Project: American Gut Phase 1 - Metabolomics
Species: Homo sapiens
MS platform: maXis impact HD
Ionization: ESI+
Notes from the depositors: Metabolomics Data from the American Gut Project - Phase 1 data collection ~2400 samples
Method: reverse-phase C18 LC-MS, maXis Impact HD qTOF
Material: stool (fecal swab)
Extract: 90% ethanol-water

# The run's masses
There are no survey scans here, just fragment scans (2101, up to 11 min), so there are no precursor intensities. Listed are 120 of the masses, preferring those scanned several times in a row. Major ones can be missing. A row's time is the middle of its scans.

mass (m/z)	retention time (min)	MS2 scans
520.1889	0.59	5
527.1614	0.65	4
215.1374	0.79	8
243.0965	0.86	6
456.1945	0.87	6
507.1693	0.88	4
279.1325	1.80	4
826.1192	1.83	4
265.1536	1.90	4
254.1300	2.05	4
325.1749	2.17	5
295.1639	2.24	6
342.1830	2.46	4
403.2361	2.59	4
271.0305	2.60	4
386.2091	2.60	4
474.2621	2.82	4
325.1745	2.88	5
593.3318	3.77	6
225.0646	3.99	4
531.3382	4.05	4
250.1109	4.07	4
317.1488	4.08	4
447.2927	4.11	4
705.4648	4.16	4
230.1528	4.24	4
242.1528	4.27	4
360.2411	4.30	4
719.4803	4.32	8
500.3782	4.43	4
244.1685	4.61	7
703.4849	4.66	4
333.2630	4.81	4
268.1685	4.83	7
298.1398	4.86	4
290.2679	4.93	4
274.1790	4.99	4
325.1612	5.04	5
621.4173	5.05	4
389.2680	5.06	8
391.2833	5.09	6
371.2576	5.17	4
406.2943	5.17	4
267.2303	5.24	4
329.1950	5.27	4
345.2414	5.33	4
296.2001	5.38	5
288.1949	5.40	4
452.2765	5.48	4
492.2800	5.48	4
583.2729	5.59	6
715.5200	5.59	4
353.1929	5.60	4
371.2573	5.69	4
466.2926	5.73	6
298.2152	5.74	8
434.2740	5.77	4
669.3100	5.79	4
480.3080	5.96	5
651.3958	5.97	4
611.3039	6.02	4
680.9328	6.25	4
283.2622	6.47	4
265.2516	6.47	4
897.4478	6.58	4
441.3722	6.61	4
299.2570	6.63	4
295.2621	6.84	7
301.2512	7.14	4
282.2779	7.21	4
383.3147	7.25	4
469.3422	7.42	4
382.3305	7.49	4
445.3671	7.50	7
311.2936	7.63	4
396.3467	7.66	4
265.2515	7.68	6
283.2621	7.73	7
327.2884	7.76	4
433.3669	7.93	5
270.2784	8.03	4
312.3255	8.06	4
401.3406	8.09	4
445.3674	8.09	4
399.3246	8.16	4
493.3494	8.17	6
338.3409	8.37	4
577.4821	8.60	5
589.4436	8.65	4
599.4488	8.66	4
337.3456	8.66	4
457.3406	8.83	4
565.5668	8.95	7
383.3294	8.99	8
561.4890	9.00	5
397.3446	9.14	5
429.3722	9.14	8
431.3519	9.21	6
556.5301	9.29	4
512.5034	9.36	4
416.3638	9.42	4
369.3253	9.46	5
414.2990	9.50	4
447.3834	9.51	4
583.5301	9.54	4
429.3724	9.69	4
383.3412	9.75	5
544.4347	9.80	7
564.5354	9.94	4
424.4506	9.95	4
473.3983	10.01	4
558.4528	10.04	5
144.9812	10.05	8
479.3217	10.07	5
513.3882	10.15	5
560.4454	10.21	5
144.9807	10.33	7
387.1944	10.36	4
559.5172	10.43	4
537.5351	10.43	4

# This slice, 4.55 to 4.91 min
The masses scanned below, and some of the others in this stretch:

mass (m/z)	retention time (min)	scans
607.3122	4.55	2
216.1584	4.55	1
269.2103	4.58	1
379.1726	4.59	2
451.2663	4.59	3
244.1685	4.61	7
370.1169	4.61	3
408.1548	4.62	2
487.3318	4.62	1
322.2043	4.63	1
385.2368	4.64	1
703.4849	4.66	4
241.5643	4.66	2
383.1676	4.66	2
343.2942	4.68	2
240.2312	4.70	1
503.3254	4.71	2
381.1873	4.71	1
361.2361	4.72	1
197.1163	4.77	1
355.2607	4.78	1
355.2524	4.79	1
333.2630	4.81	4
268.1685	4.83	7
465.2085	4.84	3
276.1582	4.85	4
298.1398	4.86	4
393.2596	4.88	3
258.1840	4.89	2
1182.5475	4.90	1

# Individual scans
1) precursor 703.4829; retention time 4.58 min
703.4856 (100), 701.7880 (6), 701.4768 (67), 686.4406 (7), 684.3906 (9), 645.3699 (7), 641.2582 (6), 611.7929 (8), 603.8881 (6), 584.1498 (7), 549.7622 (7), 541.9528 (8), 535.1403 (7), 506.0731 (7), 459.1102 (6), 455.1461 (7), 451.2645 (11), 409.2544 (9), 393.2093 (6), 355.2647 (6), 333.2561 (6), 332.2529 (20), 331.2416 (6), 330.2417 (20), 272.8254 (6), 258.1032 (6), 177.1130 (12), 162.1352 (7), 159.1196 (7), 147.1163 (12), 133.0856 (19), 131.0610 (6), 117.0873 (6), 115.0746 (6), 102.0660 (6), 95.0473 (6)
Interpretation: Fragments with one fitting formula: 147.1163 C11H15+, 115.0746 C6H11O2+. Formula: undetermined. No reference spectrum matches.

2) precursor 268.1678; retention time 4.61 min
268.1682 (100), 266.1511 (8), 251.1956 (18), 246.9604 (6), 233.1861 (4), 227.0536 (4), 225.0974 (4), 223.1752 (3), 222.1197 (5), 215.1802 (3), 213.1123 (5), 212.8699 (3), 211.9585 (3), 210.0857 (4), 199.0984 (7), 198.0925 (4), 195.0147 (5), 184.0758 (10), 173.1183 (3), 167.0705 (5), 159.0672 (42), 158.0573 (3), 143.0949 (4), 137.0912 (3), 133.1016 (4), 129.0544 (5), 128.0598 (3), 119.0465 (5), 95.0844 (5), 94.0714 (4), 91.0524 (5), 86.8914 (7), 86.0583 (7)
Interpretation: Best ion formula, uncertain: C18H22NO+. This scan alone may not settle the call.

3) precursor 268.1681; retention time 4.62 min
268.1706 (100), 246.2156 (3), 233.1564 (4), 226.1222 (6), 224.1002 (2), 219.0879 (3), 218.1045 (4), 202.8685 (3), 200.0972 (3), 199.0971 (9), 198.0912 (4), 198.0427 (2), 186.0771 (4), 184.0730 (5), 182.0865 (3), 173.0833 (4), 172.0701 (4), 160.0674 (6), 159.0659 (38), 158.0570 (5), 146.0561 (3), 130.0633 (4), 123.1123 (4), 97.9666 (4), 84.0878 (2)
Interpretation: Candidate ion formulas, none certain: C18H22NO+, score 0.14. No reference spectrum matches.

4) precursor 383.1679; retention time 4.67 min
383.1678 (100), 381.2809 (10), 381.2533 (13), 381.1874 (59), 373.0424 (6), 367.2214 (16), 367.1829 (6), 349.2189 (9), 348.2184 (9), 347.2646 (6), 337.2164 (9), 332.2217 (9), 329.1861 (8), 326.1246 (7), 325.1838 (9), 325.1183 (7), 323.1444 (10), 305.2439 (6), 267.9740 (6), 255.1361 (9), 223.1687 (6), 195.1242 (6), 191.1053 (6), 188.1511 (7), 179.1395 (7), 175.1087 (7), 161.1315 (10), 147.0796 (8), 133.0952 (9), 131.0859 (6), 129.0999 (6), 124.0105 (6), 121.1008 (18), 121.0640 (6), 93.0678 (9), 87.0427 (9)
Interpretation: Fragments with one fitting formula: 161.1315 C12H17+, 121.1008 C9H13+, 121.0640 C8H9O+, 87.0427 C4H7O2+. Formula: undetermined. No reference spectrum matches.

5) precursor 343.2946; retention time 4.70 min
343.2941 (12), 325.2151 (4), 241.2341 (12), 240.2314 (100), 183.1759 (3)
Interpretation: The ion is C19H39N2O3+. This scan alone may not settle the call.

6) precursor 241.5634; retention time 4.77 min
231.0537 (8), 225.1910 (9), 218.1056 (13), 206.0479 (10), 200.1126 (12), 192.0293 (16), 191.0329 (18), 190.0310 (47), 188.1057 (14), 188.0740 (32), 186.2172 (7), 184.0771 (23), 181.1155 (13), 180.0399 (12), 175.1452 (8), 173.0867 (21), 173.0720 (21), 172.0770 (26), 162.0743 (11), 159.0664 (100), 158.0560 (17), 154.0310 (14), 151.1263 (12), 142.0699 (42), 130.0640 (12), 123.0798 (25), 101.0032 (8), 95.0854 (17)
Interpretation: Formula: undetermined. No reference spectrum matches.

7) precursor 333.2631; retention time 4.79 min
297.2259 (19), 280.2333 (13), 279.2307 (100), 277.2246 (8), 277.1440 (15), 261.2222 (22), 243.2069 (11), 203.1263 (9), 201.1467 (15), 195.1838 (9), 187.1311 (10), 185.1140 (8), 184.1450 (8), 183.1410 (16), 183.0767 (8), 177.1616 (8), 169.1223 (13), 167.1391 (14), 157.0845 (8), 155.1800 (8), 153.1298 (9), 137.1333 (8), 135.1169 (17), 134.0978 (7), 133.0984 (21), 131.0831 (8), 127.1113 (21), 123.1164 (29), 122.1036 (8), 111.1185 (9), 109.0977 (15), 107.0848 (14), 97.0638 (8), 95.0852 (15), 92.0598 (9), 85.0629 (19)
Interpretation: Mass differences fit 3 H2O to 279.2307. Ion C18H37O5+, likely [M+H]+ of C18H36O5; structure open. This scan alone may not settle the call.
Possible structures for C18H36O5 [M+H]+ (probability):
Isophloionolic acid, O=C(O)CCCCCCCC(O)C(O)CCCCCCCCO 6%
9,10,12-trihydroxyoctadecanoic acid, CCCCCCC(O)CC(O)C(O)CCCCCCCC(=O)O 4%
9,10,13-trihydroxystearic acid, CCCCCC(O)CCC(O)C(O)CCCCCCCC(=O)O 3%
other 87%

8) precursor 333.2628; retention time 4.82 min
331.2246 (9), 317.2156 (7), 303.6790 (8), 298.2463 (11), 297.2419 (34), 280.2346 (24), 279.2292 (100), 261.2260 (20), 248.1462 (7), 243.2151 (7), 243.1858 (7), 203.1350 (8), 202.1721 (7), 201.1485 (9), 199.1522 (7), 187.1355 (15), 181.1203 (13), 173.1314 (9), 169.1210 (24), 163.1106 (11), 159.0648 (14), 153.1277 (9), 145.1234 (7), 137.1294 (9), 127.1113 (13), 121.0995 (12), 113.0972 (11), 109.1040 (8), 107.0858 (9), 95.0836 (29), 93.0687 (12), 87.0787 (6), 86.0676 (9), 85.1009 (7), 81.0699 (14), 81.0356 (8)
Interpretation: Mass differences fit 3 H2O to 279.2292. The ion is C18H37O5+. This scan alone may not settle the call.

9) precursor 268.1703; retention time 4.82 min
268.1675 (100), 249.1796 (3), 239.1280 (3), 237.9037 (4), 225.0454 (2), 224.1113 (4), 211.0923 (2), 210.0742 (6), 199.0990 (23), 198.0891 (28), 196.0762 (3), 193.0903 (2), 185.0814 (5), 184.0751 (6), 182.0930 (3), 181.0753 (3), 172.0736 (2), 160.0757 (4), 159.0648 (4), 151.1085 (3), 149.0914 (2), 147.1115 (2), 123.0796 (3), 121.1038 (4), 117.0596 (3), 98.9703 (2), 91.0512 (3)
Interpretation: Fragments with one fitting formula: 123.0796 C8H11O+. Formula: undetermined. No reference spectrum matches.

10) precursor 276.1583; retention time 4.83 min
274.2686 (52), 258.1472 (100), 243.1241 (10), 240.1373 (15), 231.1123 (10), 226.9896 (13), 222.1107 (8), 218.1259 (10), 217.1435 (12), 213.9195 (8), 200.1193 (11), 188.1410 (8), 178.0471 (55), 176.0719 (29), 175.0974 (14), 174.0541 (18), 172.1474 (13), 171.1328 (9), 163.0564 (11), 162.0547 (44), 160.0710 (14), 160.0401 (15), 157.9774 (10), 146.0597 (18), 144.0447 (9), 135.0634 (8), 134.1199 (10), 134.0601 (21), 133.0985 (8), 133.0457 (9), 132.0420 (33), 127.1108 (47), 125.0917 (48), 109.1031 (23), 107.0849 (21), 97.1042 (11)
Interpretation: Mass differences fit H2O to 258.1472, 2 H2O to 240.1373. The ion is C16H22NO3+.

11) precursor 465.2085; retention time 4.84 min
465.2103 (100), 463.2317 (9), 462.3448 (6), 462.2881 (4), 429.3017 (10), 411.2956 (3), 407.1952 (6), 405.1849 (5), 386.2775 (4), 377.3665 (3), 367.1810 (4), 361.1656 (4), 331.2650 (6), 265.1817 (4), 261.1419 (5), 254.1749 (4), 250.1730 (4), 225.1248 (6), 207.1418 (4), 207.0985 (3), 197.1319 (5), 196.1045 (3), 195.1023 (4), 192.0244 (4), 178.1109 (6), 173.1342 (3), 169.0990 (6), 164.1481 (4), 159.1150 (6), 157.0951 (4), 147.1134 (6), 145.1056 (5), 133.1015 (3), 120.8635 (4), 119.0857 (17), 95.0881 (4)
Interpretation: Mass differences fit C2H4O2 to 405.1849. Fragments with one fitting formula: 169.0990 C13H13+, 159.1150 C12H15+. Formula: undetermined. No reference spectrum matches.

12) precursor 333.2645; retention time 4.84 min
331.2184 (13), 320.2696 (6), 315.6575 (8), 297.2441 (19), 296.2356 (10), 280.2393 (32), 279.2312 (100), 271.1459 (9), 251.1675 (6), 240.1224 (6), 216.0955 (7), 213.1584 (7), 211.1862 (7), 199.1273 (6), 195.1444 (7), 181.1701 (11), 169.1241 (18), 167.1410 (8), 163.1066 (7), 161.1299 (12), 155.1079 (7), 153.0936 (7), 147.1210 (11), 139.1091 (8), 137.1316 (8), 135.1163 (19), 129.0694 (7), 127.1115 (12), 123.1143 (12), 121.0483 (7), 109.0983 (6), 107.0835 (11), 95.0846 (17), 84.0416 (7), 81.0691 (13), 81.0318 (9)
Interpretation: Mass differences fit 3 H2O to 279.2312. Fragments with one fitting formula: 129.0694 C10H9+, 95.0846 C7H11+, 81.0691 C6H9+. Formula: undetermined. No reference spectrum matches.

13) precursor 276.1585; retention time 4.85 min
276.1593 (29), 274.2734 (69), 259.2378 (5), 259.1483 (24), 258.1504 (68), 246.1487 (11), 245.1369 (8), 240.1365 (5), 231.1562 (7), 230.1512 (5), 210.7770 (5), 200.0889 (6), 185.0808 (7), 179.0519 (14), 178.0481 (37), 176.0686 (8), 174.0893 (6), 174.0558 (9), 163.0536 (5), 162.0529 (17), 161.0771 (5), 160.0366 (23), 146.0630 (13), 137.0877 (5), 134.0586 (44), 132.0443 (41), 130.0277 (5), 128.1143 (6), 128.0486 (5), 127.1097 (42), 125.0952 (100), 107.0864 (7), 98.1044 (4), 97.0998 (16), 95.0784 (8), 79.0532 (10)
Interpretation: The ion is C16H22NO3+. This scan alone may not settle the call.

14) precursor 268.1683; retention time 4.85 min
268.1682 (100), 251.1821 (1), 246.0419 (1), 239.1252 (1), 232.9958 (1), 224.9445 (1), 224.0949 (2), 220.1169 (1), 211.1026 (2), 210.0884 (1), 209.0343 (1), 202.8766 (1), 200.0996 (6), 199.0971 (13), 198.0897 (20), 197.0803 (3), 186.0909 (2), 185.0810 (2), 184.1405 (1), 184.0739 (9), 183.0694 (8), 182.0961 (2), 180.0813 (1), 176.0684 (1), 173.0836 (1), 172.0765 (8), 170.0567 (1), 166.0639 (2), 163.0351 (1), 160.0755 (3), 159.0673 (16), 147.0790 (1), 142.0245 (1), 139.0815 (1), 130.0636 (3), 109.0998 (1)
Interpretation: Fragments with one fitting formula: 130.0636 C9H8N+, 109.0998 C8H13+. Formula: undetermined. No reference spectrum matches.

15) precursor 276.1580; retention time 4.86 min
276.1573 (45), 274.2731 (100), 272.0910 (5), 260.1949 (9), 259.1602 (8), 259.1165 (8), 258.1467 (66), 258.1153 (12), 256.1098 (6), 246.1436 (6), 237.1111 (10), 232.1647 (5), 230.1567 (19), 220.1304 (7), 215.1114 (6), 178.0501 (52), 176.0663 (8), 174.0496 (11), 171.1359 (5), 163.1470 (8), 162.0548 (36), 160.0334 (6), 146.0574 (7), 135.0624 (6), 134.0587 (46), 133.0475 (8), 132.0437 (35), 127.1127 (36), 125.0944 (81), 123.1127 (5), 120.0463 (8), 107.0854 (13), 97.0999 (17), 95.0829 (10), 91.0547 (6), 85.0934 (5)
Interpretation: Mass differences fit H2O to 258.1467. Ion C16H22NO3+, likely [M+H]+ of C16H21NO3; structure open.

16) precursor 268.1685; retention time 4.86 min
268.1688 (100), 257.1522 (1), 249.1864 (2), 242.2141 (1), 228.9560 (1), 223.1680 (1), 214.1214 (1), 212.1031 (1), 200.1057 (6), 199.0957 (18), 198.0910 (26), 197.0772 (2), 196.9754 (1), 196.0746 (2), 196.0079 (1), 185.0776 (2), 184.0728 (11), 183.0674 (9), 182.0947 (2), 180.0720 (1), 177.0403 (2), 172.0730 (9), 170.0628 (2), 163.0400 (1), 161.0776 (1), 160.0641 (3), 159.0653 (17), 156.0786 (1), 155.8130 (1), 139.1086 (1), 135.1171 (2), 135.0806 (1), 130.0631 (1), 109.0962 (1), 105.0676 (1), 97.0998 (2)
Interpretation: Mass differences fit C5H8 to 200.1057. Fragments with one fitting formula: 97.0998 C7H13+. Formula: undetermined. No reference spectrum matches.

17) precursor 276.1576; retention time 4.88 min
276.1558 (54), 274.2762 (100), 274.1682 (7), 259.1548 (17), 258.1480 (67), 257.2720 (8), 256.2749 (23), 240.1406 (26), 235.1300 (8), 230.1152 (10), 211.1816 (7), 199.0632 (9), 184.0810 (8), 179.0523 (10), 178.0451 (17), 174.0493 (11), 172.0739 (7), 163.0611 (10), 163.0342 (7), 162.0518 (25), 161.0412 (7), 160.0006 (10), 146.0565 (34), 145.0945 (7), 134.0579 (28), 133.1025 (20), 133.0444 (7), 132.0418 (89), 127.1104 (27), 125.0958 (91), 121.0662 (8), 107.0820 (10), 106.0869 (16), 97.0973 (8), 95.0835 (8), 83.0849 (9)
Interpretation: Mass differences fit C2H6O to 230.1152. Best ion formula, uncertain: C16H22NO3+.

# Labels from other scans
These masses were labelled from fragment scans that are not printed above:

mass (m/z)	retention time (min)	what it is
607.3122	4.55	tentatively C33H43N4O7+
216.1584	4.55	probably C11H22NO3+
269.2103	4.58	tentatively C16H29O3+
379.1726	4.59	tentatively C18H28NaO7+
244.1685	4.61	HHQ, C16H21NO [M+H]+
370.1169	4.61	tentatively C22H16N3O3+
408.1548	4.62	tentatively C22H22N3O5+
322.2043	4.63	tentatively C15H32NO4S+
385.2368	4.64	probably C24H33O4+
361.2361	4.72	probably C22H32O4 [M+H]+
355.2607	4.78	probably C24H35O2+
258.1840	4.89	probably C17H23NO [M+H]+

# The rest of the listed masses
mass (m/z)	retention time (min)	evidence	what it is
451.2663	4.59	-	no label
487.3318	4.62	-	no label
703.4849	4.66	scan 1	no label
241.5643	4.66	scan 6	no label
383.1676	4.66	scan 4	no label
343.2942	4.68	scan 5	probably C19H39N2O3+
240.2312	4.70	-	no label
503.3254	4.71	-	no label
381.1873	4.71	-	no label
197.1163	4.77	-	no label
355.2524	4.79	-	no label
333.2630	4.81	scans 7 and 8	probably C18H36O5 [M+H]+
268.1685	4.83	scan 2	tentatively C18H22NO+
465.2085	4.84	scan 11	no label
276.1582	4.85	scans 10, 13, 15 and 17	probably C16H21NO3 [M+H]+
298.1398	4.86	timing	probably [M+Na]+ of the molecule that gives 276.1582 (C16H21NO3)
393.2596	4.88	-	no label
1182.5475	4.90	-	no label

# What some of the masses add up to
- At 4.85 min, 2 masses probably come from one molecule, C16H21NO3: 276.1582 [M+H]+ and 298.1398 [M+Na]+.